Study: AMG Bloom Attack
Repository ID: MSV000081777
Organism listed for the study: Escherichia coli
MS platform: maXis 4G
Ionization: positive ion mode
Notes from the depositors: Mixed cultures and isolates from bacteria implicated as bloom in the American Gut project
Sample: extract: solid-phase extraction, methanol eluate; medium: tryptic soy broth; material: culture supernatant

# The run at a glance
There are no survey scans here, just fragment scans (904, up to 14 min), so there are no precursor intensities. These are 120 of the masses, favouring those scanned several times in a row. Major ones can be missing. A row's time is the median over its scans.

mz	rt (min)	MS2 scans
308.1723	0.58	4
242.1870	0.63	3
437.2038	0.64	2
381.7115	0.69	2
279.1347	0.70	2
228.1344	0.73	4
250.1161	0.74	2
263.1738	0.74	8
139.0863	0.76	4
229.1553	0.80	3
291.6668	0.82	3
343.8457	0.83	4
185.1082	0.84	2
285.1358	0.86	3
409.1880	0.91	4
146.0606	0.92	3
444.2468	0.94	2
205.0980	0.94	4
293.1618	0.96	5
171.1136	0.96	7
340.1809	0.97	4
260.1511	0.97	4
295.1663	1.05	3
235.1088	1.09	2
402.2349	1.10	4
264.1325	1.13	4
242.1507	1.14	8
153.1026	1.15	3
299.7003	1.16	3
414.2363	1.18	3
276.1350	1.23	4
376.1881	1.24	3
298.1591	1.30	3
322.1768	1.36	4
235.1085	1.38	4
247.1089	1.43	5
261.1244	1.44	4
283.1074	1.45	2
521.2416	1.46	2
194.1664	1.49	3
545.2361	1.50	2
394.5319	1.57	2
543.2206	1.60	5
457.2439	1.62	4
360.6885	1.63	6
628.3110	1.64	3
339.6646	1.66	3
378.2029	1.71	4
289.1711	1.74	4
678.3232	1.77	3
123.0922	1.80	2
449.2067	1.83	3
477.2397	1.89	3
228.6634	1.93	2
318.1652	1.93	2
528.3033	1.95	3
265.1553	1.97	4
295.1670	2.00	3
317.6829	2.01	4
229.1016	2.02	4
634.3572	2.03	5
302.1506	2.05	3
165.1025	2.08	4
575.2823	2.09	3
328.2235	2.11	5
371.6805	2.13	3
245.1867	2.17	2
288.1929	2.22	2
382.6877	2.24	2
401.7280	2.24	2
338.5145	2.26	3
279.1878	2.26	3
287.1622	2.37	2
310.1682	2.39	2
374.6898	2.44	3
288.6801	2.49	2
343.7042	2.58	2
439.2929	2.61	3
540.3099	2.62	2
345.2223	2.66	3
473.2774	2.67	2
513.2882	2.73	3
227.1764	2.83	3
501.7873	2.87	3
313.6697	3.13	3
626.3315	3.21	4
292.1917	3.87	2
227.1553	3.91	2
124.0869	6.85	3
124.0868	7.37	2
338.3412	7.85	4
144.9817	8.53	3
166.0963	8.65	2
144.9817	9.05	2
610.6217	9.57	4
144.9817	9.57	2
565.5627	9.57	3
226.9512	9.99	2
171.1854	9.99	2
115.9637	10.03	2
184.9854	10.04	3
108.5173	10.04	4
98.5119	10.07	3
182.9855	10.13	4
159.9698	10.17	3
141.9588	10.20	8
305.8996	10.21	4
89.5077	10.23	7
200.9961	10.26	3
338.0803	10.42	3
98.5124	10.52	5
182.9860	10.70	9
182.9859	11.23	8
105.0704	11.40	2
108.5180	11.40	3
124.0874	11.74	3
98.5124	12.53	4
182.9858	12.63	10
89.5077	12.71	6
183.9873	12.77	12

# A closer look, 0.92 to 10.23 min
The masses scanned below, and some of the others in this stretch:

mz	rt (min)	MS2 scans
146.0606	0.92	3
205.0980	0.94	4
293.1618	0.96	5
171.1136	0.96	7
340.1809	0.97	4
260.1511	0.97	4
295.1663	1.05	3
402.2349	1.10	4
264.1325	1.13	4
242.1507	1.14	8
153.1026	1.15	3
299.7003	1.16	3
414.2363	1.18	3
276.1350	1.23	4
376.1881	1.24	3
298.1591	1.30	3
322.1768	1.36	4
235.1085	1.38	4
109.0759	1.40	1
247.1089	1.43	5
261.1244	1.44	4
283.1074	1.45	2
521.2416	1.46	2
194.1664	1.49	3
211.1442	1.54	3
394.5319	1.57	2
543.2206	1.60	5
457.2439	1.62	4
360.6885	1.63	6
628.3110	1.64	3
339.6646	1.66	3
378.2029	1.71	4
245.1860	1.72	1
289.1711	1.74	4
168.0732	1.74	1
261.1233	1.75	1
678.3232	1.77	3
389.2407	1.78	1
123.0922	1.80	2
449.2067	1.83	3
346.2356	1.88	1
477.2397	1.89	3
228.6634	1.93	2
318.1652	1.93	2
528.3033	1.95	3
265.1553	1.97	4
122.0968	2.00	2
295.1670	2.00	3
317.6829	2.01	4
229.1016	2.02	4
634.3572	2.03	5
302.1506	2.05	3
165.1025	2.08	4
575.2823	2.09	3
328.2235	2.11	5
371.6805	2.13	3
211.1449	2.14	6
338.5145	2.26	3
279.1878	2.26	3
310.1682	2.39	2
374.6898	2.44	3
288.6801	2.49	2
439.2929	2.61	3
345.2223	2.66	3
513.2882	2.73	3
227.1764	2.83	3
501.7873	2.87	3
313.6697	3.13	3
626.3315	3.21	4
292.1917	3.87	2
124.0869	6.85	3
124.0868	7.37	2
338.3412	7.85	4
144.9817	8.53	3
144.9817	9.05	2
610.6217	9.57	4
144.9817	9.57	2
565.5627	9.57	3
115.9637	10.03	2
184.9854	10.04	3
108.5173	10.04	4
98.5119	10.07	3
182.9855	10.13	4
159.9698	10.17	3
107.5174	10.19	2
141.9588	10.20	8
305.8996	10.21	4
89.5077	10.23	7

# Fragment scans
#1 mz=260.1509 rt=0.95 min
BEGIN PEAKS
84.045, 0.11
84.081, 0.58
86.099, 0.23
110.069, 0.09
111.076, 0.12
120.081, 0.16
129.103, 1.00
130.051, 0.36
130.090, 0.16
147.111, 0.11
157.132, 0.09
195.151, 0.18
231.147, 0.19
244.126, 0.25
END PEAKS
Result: Tentative composition C13H18N5O+. The call may need more than this one scan.
Assigned peaks: m/z 84.045 C4H6NO+; m/z 84.081 C5H10N+; m/z 110.069 C5H8N3+; m/z 120.081 C8H10N+; m/z 129.103 C6H13N2O+
Structure candidates for C13H17N5O [M+H]+, most likely first: 1,N6-Hydroxy-epoxyoctenal-adenine, CCCCCC(O)c1cnc2c3[nH]cnc3ncn12 (0.50); not listed (0.50)

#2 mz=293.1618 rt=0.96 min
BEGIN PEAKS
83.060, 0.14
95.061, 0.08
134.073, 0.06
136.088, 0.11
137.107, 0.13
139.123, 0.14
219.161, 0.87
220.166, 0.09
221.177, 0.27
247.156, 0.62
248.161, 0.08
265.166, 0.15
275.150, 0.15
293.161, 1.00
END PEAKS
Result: Composition C14H21N4O3+; not identified further. Likely class: Carboxylic acids and derivatives.
Assigned peaks: m/z 83.060 C4H7N2+; m/z 95.061 C5H7N2+; m/z 137.107 C8H13N2+; m/z 139.123 C8H15N2+; m/z 221.177 C12H21N4+; m/z 247.156 C13H19N4O+; m/z 265.166 C13H21N4O2+; m/z 275.150 C14H19N4O2+; m/z 293.161 C14H21N4O3+ (precursor)
Structure candidates for C14H20N4O3 [M+H]+, most likely first: CC(C)CC1NC=CN(C(Cc2cnc[nH]2)C(=O)O)C1=O (in silico) (0.10); not listed (0.90)

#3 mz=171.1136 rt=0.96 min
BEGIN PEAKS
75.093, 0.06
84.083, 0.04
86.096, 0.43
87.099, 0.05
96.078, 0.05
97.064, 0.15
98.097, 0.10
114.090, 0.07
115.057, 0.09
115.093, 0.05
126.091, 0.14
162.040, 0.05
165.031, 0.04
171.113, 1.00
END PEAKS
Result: C8H15N2O2+; most likely C8H14N2O2 as [M+H]+. No structure assigned. Likely class: Carboxylic acids and derivatives. A better scan would help confirm this.
Assigned peaks: m/z 86.096 C5H12N+; m/z 97.064 C6H9O+; m/z 98.097 C6H12N+; m/z 114.090 C6H12NO+; m/z 126.091 C7H12NO+; m/z 171.113 C8H15N2O2+ (precursor)
Structure candidates for C8H14N2O2 [M+H]+, most likely first: CCC(C)C1NC(=O)CNC1=O (0.18); 3-(2-methylpropyl)piperazine-2,5-dione, CC(C)CC1NC(=O)CNC1=O (0.08); 3,3-diethylpiperazine-2,5-dione, CCC1(CC)NC(=O)CNC1=O (0.05); not listed (0.69)

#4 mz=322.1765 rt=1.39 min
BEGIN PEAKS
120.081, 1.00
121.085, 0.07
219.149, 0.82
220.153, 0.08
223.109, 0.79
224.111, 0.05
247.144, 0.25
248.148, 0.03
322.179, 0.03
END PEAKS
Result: Likely Val-Phe-Gly, CC(C)C(N)C(=O)NC(Cc1ccccc1)C(=O)NCC(=O)O or a close isomer (C16H23N3O4, [M+H]+). Likely class: Polypeptides.
Assigned peaks: m/z 120.081 C8H10N+; m/z 219.149 C13H19N2O+; m/z 223.109 C11H15N2O3+; m/z 247.144 C14H19N2O2+; m/z 322.179 C16H24N3O4+ (precursor)

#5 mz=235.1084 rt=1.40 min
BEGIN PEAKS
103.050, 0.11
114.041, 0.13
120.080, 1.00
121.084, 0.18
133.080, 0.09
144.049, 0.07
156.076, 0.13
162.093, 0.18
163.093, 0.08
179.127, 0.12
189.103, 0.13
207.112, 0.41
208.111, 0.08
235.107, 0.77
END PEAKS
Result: Tentatively CYCLO(-PHE-SER), O=C1NC(Cc2ccccc2)C(=O)NC1CO or a related isomer (C12H14N2O3, [M+H]+). Likely class: Carboxylic acids and derivatives.
Assigned peaks: m/z 103.050 C3H7N2O2+; m/z 120.080 C8H10N+; m/z 189.103 C11H13N2O+; m/z 207.112 C11H15N2O2+; m/z 235.107 C12H15N2O3+ (precursor)

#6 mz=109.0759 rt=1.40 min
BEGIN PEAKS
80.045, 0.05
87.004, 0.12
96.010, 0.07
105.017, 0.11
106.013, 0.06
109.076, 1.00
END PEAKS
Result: Tentative composition C6H9N2+.

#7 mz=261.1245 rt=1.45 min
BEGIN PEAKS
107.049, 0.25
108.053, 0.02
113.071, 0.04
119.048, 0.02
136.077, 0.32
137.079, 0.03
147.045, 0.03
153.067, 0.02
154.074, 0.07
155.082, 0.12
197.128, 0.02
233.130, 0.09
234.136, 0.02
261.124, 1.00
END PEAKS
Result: Tentative: cyclo(tyrosyl-prolyl) (C14H16N2O3, [M+H]+), C1(O)=NC(Cc2ccc(O)cc2)C(=O)N2CCCC12, or a close isomer. Class: Organic acids and derivatives > Carboxylic acids and derivatives.
Assigned peaks: m/z 107.049 C7H7O+; m/z 113.071 C5H9N2O+; m/z 119.048 C8H7O+; m/z 136.077 C8H10NO+; m/z 147.045 C9H7O2+; m/z 155.082 C7H11N2O2+; m/z 233.130 C13H17N2O2+; m/z 261.124 C14H17N2O3+ (precursor)

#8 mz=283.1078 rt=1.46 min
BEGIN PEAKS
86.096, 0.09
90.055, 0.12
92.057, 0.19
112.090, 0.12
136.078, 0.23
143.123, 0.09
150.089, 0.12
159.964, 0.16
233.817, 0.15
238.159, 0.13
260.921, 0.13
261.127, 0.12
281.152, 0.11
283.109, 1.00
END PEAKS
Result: Appears at about the same time as scan 7, and the two masses fit one molecule, C14H16N2O3, as [M+H]+ there and [M+Na]+ here. Going by this scan only: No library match. Formula: undetermined. Fragments with one fitting formula: 90.055 C3H8NO2+, 86.096 C5H12N+. Possible markers: 86.096 (leucine or isoleucine immonium).

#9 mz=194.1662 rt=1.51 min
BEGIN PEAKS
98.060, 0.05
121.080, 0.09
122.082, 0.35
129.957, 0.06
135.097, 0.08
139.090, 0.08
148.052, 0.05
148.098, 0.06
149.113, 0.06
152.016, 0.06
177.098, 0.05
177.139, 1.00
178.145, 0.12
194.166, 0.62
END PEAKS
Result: C11H20N3+; most likely C11H19N3 as [M+H]+. No structure assigned. A better scan would help confirm this.
Assigned peaks: m/z 177.139 C11H17N2+; m/z 194.166 C11H20N3+ (precursor)

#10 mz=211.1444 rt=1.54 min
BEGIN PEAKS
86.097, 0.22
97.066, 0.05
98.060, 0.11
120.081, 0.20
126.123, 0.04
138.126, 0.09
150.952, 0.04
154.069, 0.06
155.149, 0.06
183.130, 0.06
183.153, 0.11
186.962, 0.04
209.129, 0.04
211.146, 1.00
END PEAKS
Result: Tentatively Cyclo(proline-leucine), CC(C)CC1NC(=O)C2CCCN2C1=O or a related isomer (C11H18N2O2, [M+H]+).

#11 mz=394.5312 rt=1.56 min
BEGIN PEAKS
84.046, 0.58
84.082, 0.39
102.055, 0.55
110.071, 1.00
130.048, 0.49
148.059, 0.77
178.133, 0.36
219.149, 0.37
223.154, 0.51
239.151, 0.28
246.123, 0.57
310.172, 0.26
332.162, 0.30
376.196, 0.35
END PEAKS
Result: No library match. Formula: undetermined. Fragments with one fitting formula: 102.055 C4H8NO2+, 84.082 C5H10N+, 84.046 C4H6NO+. Possible markers: 84.082 (lysine or pipecolate immonium), 84.046 (glutamate or glutamine fragment).

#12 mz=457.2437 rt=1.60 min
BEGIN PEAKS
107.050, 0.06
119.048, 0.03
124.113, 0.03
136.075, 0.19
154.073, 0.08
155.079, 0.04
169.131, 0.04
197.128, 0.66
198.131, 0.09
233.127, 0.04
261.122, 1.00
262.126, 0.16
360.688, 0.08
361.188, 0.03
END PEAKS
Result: Tentatively Mabetailiamide, CC(C)C1NC(=O)C2CCCN2C(=O)C(Cc2ccc(O)cc2)NC(=O)C2CCCN2C1=O or a related isomer (C24H32N4O5, [M+H]+). Likely class: Carboxylic acids and derivatives.
Assigned peaks: m/z 107.050 C7H7O+; m/z 136.075 C8H10NO+; m/z 197.128 C10H17N2O2+; m/z 233.127 C13H17N2O2+; m/z 261.122 C14H17N2O3+

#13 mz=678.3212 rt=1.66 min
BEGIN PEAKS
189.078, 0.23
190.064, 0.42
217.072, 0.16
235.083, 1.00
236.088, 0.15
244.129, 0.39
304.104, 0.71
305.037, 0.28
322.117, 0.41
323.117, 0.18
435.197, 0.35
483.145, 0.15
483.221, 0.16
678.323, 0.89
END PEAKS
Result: Tentative composition C29H44N9O10+.
Assigned peaks: m/z 190.064 C14H8N+; m/z 483.145 C18H23N6O10+; m/z 678.323 C29H44N9O10+ (precursor)

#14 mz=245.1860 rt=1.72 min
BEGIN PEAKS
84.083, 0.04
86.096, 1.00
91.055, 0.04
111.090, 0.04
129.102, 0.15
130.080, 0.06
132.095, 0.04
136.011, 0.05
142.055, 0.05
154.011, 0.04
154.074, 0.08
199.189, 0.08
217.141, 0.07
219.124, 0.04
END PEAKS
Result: C12H25N2O3+; most likely C12H24N2O3 as [M+H]+. No structure assigned. Likely class: Carboxylic acids and derivatives.
Assigned peaks: m/z 86.096 C5H12N+; m/z 91.055 C7H7+; m/z 111.090 C6H11N2+; m/z 129.102 C6H13N2O+

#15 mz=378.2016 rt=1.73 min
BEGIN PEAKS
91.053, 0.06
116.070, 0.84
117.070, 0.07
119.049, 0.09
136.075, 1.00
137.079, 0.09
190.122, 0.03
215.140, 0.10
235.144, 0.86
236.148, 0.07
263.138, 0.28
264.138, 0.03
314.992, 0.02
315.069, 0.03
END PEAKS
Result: C19H28N3O5+; most likely C19H27N3O5 as [M+H]+. No structure assigned. Likely class: Carboxylic acids and derivatives.
Assigned peaks: m/z 91.053 C7H7+; m/z 116.070 C5H10NO2+; m/z 117.070 C9H9+; m/z 119.049 C8H7O+; m/z 136.075 C8H10NO+; m/z 215.140 C10H19N2O3+; m/z 235.144 C13H19N2O2+; m/z 263.138 C14H19N2O3+
Structure candidates for C19H27N3O5 [M+H]+, most likely first: Val-Tyr-Pro, CC(C)C(N)C(=O)NC(Cc1ccc(O)cc1)C(=O)N1CCCC1C(=O)O (0.27); Tyr-Val-Pro, CC(C)C(NC(=O)C(N)Cc1ccc(O)cc1)C(=O)N1CCCC1C(=O)O (0.20); not listed (0.53)

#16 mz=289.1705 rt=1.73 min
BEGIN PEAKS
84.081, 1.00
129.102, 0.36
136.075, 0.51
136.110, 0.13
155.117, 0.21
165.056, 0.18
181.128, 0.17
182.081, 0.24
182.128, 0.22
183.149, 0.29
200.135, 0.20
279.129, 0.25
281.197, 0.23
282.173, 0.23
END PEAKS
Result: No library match. Formula: undetermined. Fragments with one fitting formula: 84.081 C5H10N+. Possible markers: 84.081 (lysine or pipecolate immonium).

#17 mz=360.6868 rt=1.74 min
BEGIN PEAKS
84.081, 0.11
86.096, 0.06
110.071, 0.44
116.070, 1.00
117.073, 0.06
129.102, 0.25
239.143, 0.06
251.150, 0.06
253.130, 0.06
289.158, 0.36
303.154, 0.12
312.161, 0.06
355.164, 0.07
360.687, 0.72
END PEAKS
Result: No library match. Formula: undetermined. Fragments with one fitting formula: 116.070 C5H10NO2+, 86.096 C5H12N+, 84.081 C5H10N+.

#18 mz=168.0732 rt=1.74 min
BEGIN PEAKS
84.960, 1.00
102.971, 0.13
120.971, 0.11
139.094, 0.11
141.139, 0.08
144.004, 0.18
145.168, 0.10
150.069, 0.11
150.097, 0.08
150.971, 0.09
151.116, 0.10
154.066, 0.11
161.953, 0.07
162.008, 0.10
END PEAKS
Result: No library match. Formula: undetermined.

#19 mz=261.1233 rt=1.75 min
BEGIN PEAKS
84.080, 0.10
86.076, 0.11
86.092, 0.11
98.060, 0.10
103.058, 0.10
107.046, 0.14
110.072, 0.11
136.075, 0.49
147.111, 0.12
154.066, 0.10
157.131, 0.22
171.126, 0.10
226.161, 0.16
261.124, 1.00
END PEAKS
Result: Tentative composition C14H17N2O3+.

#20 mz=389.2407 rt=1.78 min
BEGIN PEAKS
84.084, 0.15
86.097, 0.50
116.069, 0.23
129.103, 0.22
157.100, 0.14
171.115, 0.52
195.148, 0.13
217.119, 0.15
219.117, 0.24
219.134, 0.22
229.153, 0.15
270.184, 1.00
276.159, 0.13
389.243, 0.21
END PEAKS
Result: C17H33N4O6+; most likely C17H32N4O6 as [M+H]+. No structure assigned. Likely class: Polypeptides. A better scan would help confirm this.
Assigned peaks: m/z 86.097 C5H12N+; m/z 116.069 C5H10NO2+; m/z 129.103 C6H13N2O+; m/z 157.100 C12H13+; m/z 171.115 C13H15+; m/z 195.148 C11H19N2O+; m/z 217.119 C9H17N2O4+; m/z 219.134 C9H19N2O4+; m/z 229.153 C11H21N2O3+; m/z 276.159 C16H22NO3+; m/z 389.243 C17H33N4O6+ (precursor)

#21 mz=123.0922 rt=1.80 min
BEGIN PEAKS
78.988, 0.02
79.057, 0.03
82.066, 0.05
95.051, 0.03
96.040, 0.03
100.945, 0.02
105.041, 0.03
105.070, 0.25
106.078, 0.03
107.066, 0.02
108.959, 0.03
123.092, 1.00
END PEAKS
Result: Tentative composition C7H11N2+.

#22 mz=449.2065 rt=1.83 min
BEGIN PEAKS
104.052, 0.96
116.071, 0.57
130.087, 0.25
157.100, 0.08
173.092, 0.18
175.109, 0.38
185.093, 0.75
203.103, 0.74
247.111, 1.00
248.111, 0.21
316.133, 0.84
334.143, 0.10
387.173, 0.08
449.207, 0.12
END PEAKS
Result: Likely CSCCC(NC(=O)C(NC(=O)C(N)C(C)O)C(C)O)C(=O)N1CCCC1C(=O)O or a close isomer (C18H32N4O7S, [M+H]+). Likely class: Carboxylic acids and derivatives.
Assigned peaks: m/z 104.052 C4H10NS+; m/z 116.071 C5H10NO2+; m/z 130.087 C6H12NO2+; m/z 157.100 C12H13+; m/z 173.092 C7H13N2O3+; m/z 175.109 C7H15N2O3+; m/z 185.093 C8H13N2O3+; m/z 203.103 C8H15N2O4+; m/z 247.111 C10H19N2O3S+; m/z 316.133 C13H22N3O4S+; m/z 334.143 C13H24N3O5S+; m/z 449.207 C18H33N4O7S+ (precursor)

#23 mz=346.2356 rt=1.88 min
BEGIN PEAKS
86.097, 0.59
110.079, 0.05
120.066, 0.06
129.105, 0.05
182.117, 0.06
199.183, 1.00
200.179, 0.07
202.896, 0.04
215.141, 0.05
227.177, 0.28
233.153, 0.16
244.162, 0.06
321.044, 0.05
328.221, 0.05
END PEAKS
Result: C16H32N3O5+; most likely C16H31N3O5 as [M+H]+. No structure assigned. A better scan would help confirm this.
Assigned peaks: m/z 86.097 C5H12N+; m/z 120.066 C4H10NO3+; m/z 182.117 C10H16NO2+; m/z 227.177 C12H23N2O2+; m/z 233.153 C15H21O2+; m/z 328.221 C16H30N3O4+
Structure candidates for C16H31N3O5 [M+H]+, most likely first: Ile-Ile-Thr, CCC(C)C(N)C(=O)NC(C(=O)NC(C(=O)O)C(C)O)C(C)CC (0.10); Leu-Ile-Thr, CCC(C)C(NC(=O)C(N)CC(C)C)C(=O)NC(C(=O)O)C(C)O (0.06); Ile-Leu-Thr, CCC(C)C(N)C(=O)NC(CC(C)C)C(=O)NC(C(=O)O)C(C)O (0.05); Leu-Leu-Thr, CC(C)CC(N)C(=O)NC(CC(C)C)C(=O)NC(C(=O)O)C(C)O (0.04); not listed (0.75)

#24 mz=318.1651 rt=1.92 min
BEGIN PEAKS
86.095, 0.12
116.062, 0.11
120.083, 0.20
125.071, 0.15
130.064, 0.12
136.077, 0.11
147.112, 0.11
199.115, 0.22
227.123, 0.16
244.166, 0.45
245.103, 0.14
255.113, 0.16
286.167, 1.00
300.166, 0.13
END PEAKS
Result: Tentative composition C13H24N3O6+. The call may need more than this one scan.

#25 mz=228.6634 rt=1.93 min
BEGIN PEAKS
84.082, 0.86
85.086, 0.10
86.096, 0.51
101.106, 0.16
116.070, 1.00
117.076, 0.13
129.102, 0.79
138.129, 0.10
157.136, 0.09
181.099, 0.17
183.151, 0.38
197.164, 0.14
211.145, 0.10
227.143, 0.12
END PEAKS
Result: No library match. Formula: undetermined.

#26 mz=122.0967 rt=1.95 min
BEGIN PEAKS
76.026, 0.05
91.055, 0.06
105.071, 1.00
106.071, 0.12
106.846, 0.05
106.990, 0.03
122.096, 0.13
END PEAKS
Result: Tentative composition C8H12N+. A better scan would help confirm this.

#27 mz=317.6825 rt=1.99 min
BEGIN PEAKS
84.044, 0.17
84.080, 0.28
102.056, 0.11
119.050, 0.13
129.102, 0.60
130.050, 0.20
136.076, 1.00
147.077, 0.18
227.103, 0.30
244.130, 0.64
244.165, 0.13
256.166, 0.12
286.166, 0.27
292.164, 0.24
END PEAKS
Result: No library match. Formula: undetermined. Fragments with one fitting formula: 102.056 C4H8NO2+, 84.080 C5H10N+, 84.044 C4H6NO+. Possible markers: 84.080 (lysine or pipecolate immonium), 84.044 (glutamate or glutamine fragment).

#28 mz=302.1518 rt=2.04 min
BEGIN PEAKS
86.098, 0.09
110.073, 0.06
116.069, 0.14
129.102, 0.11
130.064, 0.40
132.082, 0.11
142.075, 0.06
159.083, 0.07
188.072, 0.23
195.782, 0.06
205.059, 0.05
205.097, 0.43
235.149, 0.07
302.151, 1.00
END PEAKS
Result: C16H20N3O3+; most likely C16H19N3O3 as [M+H]+. No structure assigned. A better scan would help confirm this.
Assigned peaks: m/z 116.069 C5H10NO2+; m/z 129.102 C6H13N2O+; m/z 130.064 C9H8N+; m/z 132.082 C9H10N+; m/z 205.059 C10H9N2O3+; m/z 205.097 C11H13N2O2+; m/z 302.151 C16H20N3O3+ (precursor)
Structure candidates for C16H19N3O3 [M+H]+, most likely first: prolyltryptophan, O=C(O)C(Cc1c[nH]c2ccccc12)NC(=O)C1CCCN1 (0.10); not listed (0.90)

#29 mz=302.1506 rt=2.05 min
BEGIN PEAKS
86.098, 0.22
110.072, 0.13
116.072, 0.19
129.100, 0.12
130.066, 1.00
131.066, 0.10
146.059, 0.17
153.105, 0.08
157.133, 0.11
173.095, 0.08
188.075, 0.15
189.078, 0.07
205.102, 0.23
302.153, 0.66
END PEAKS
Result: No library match. Ranked ion formulas (unconfirmed): C14H25NO4P+, score 0.23. Fragments with one fitting formula: 130.066 C9H8N+. Possible markers: 130.066 (indole methylene).

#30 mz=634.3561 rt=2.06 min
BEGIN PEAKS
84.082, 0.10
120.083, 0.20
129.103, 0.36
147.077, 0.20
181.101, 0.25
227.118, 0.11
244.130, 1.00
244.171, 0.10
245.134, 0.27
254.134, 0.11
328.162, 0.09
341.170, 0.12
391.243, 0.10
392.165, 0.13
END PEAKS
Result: C30H48N7O8+; most likely C30H47N7O8 as [M+H]+. No structure assigned. A better scan would help confirm this.
Assigned peaks: m/z 84.082 C5H10N+; m/z 129.103 C6H13N2O+; m/z 147.077 C5H11N2O3+; m/z 181.101 C14H13+; m/z 227.118 C14H15N2O+; m/z 244.171 C16H22NO+; m/z 392.165 C16H22N7O5+
Structure candidates for C30H47N7O8 [M+H]+, most likely first: CC(C)C(NC(=O)C(CCCCN)NC(=O)C(N)Cc1ccc(O)cc1)C(=O)N1CCCC1C(=O)NC(CCC(N)=O)C(=O)O (in silico) (0.11); CC(C)C(NC(=O)C(Cc1ccc(O)cc1)NC(=O)C(N)CCCCN)C(=O)N1CCCC1C(=O)NC(CCC(N)=O)C(=O)O (in silico) (0.03); not listed (0.86)

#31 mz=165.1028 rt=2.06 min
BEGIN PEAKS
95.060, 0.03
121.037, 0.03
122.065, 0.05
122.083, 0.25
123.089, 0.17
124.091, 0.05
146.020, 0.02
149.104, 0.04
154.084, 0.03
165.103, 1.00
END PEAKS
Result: Composition C9H13N2O+; not identified further. A better scan would help confirm this.

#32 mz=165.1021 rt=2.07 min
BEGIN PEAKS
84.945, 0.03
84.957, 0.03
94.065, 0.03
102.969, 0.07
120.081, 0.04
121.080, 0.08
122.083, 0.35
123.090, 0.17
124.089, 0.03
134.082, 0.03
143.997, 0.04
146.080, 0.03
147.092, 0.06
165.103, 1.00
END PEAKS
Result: C9H13N2O+; most likely C9H12N2O as [M+H]+. No structure assigned. Likely class: Diazines. A better scan would help confirm this.
Assigned peaks: m/z 94.065 C6H8N+; m/z 120.081 C8H10N+; m/z 123.090 C7H11N2+; m/z 147.092 C9H11N2+; m/z 165.103 C9H13N2O+ (precursor)

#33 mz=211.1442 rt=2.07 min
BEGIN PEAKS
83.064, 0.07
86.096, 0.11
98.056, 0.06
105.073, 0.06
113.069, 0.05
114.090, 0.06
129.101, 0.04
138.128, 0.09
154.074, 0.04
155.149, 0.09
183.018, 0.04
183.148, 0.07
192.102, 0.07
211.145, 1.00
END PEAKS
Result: Tentatively Cyclo(proline-leucine), CC(C)CC1NC(=O)C2CCCN2C1=O or a related isomer (C11H18N2O2, [M+H]+).

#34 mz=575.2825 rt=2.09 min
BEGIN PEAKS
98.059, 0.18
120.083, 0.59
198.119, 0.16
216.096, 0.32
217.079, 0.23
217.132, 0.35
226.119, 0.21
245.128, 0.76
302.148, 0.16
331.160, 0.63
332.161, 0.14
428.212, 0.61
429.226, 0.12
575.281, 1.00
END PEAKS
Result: Likely NC(=O)CCC(NC(=O)C1CCCN1C(=O)C1CCCN1C(=O)C(N)Cc1ccccc1)C(=O)NC(CO)C(=O)O or a close isomer (C27H38N6O8, [M+H]+). Likely class: Polypeptides.
Assigned peaks: m/z 98.059 C5H8NO+; m/z 217.132 C13H17N2O+; m/z 245.128 C14H17N2O2+; m/z 331.160 C13H23N4O6+; m/z 428.212 C18H30N5O7+; m/z 575.281 C27H39N6O8+ (precursor)

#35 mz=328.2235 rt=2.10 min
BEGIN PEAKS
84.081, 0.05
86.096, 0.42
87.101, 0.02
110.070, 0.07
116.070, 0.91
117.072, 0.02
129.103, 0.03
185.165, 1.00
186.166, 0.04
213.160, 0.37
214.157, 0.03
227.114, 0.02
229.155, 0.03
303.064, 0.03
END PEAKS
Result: C16H30N3O4+; most likely C16H29N3O4 as [M+H]+. No structure assigned. Likely class: Carboxylic acids and derivatives.
Assigned peaks: m/z 84.081 C5H10N+; m/z 86.096 C5H12N+; m/z 110.070 C5H8N3+; m/z 116.070 C5H10NO2+; m/z 185.165 C10H21N2O+; m/z 213.160 C11H21N2O2+
Structure candidates for C16H29N3O4 [M+H]+, most likely first: Ile-Val-Pro, CCC(C)C(N)C(=O)NC(C(=O)N1CCCC1C(=O)O)C(C)C (0.10); Val-Ile-Pro, CCC(C)C(NC(=O)C(N)C(C)C)C(=O)N1CCCC1C(=O)O (0.08); Leu-Val-Pro, CC(C)CC(N)C(=O)NC(C(=O)N1CCCC1C(=O)O)C(C)C (0.06); Val-Leu-Pro, CC(C)CC(NC(=O)C(N)C(C)C)C(=O)N1CCCC1C(=O)O (0.04); not listed (0.72)

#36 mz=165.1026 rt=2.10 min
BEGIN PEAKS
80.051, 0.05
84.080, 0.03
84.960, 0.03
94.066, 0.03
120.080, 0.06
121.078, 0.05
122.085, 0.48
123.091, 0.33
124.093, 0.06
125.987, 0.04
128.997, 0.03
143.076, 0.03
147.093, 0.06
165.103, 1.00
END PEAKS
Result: C9H13N2O+; most likely C9H12N2O as [M+H]+. No structure assigned. Likely class: Diazines. A better scan would help confirm this.
Assigned peaks: m/z 84.080 C5H10N+; m/z 94.066 C6H8N+; m/z 120.080 C8H10N+; m/z 123.091 C7H11N2+; m/z 165.103 C9H13N2O+ (precursor)

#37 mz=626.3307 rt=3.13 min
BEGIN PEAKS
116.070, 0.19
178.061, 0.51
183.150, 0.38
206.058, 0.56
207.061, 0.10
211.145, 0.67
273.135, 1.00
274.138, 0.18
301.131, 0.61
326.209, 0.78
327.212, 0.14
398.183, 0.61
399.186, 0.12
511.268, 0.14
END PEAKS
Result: C31H44N7O7+; most likely C31H43N7O7 as [M+H]+. No structure assigned.
Assigned peaks: m/z 116.070 C5H10NO2+; m/z 178.061 C8H8N3O2+; m/z 183.150 C10H19N2O+; m/z 211.145 C11H19N2O2+; m/z 398.183 C20H24N5O4+

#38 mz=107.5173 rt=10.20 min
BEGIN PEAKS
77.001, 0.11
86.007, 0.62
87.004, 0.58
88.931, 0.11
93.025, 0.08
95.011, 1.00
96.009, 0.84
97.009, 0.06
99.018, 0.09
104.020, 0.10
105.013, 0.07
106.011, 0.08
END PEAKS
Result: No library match. Formula: undetermined.

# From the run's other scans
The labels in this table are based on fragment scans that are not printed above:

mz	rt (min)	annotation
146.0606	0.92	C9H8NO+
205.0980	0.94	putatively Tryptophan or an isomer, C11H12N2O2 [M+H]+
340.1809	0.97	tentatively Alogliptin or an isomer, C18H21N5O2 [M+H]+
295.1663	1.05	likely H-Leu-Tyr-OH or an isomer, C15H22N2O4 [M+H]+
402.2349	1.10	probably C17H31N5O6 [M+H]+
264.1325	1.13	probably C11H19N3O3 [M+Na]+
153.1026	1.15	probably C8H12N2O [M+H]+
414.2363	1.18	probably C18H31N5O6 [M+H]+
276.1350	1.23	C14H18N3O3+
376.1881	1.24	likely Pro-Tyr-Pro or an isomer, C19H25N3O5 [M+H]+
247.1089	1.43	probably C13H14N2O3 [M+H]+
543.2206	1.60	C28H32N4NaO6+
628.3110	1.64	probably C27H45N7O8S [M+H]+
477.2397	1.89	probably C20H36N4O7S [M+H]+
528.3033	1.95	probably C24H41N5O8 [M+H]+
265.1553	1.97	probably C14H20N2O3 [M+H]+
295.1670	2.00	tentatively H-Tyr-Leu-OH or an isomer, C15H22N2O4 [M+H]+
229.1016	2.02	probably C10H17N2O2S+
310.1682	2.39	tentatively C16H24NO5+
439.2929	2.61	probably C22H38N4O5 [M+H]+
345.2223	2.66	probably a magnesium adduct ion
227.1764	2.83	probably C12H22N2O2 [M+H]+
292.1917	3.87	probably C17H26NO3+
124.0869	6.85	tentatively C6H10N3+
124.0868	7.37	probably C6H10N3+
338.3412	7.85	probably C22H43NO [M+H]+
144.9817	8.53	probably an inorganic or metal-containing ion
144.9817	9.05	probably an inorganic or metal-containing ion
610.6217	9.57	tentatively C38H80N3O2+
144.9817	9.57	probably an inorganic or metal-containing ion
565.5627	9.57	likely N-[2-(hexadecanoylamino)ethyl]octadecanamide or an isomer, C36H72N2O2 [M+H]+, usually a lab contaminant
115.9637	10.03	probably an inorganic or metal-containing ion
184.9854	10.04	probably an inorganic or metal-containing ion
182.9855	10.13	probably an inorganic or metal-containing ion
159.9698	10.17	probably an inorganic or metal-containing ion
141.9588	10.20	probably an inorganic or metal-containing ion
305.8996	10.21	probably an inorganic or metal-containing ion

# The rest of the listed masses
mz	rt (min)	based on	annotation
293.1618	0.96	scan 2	C14H21N4O3+
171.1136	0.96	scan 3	probably C8H14N2O2 [M+H]+
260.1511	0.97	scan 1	tentatively C13H18N5O+
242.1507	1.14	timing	probably [M+H]+ of the molecule that gives 264.1325 (C11H19N3O3)
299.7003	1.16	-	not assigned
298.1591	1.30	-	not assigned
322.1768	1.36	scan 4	likely Val-Phe-Gly or an isomer, C16H23N3O4 [M+H]+
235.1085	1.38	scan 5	tentatively CYCLO(-PHE-SER) or an isomer, C12H14N2O3 [M+H]+
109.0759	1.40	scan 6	tentatively C6H9N2+
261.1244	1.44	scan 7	tentatively cyclo(tyrosyl-prolyl) or an isomer, C14H16N2O3 [M+H]+
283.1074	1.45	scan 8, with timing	probably [M+Na]+ of the molecule that gives 261.1244 (tentatively cyclo(tyrosyl-prolyl) or an isomer)
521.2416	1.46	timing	probably [2M+H]+ of the molecule that gives 261.1244 (tentatively cyclo(tyrosyl-prolyl) or an isomer)
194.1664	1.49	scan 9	probably C11H19N3 [M+H]+
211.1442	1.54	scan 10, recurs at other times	tentatively Cyclo(proline-leucine) or an isomer, C11H18N2O2 [M+H]+ (perhaps background, or a peak's tail)
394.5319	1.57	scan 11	not assigned
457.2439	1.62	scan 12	tentatively Mabetailiamide or an isomer, C24H32N4O5 [M+H]+
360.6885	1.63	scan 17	not assigned
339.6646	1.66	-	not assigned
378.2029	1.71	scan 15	probably C19H27N3O5 [M+H]+
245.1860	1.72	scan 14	probably C12H24N2O3 [M+H]+
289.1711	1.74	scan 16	not assigned
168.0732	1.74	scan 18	not assigned
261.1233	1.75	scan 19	tentatively C14H17N2O3+
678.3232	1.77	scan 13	tentatively C29H44N9O10+
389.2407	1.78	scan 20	probably C17H32N4O6 [M+H]+
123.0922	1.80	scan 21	tentatively C7H11N2+
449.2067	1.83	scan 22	likely CSCCC(NC(=O)C(NC(=O)C(N)C(C)O)C(C)O)C(=O)N1CCCC1C(=O)O or an isomer, C18H32N4O7S [M+H]+
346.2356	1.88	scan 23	probably C16H31N3O5 [M+H]+
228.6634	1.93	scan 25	not assigned
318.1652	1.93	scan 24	tentatively C13H24N3O6+
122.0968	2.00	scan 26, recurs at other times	tentatively C8H12N+ (perhaps background, or a peak's tail)
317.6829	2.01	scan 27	not assigned
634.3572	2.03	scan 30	probably C30H47N7O8 [M+H]+
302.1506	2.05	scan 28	probably C16H19N3O3 [M+H]+
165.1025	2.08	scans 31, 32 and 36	probably C9H12N2O [M+H]+
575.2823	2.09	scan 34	likely NC(=O)CCC(NC(=O)C1CCCN1C(=O)C1CCCN1C(=O)C(N)Cc1ccccc1)C(=O)NC(CO)C(=O)O or an isomer, C27H38N6O8 [M+H]+
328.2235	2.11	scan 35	probably C16H29N3O4 [M+H]+
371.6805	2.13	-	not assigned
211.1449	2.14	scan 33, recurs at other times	tentatively Cyclo(proline-leucine) or an isomer, C11H18N2O2 [M+H]+ (perhaps background, or a peak's tail)
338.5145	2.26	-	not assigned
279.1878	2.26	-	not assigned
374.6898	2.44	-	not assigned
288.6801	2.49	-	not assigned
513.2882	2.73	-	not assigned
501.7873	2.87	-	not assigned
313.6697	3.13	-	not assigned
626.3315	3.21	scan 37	probably C31H43N7O7 [M+H]+
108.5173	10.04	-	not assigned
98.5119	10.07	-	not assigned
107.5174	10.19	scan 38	not assigned
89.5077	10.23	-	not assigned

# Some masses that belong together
- At 1.13 min, 2 masses probably come from one molecule, C11H19N3O3: 264.1325 [M+Na]+ and 242.1507 [M+H]+.
- At 1.44 min, 3 masses probably come from one molecule, tentatively cyclo(tyrosyl-prolyl) or an isomer (C14H16N2O3): 261.1244 [M+H]+, 283.1074 [M+Na]+ and 521.2416 [2M+H]+.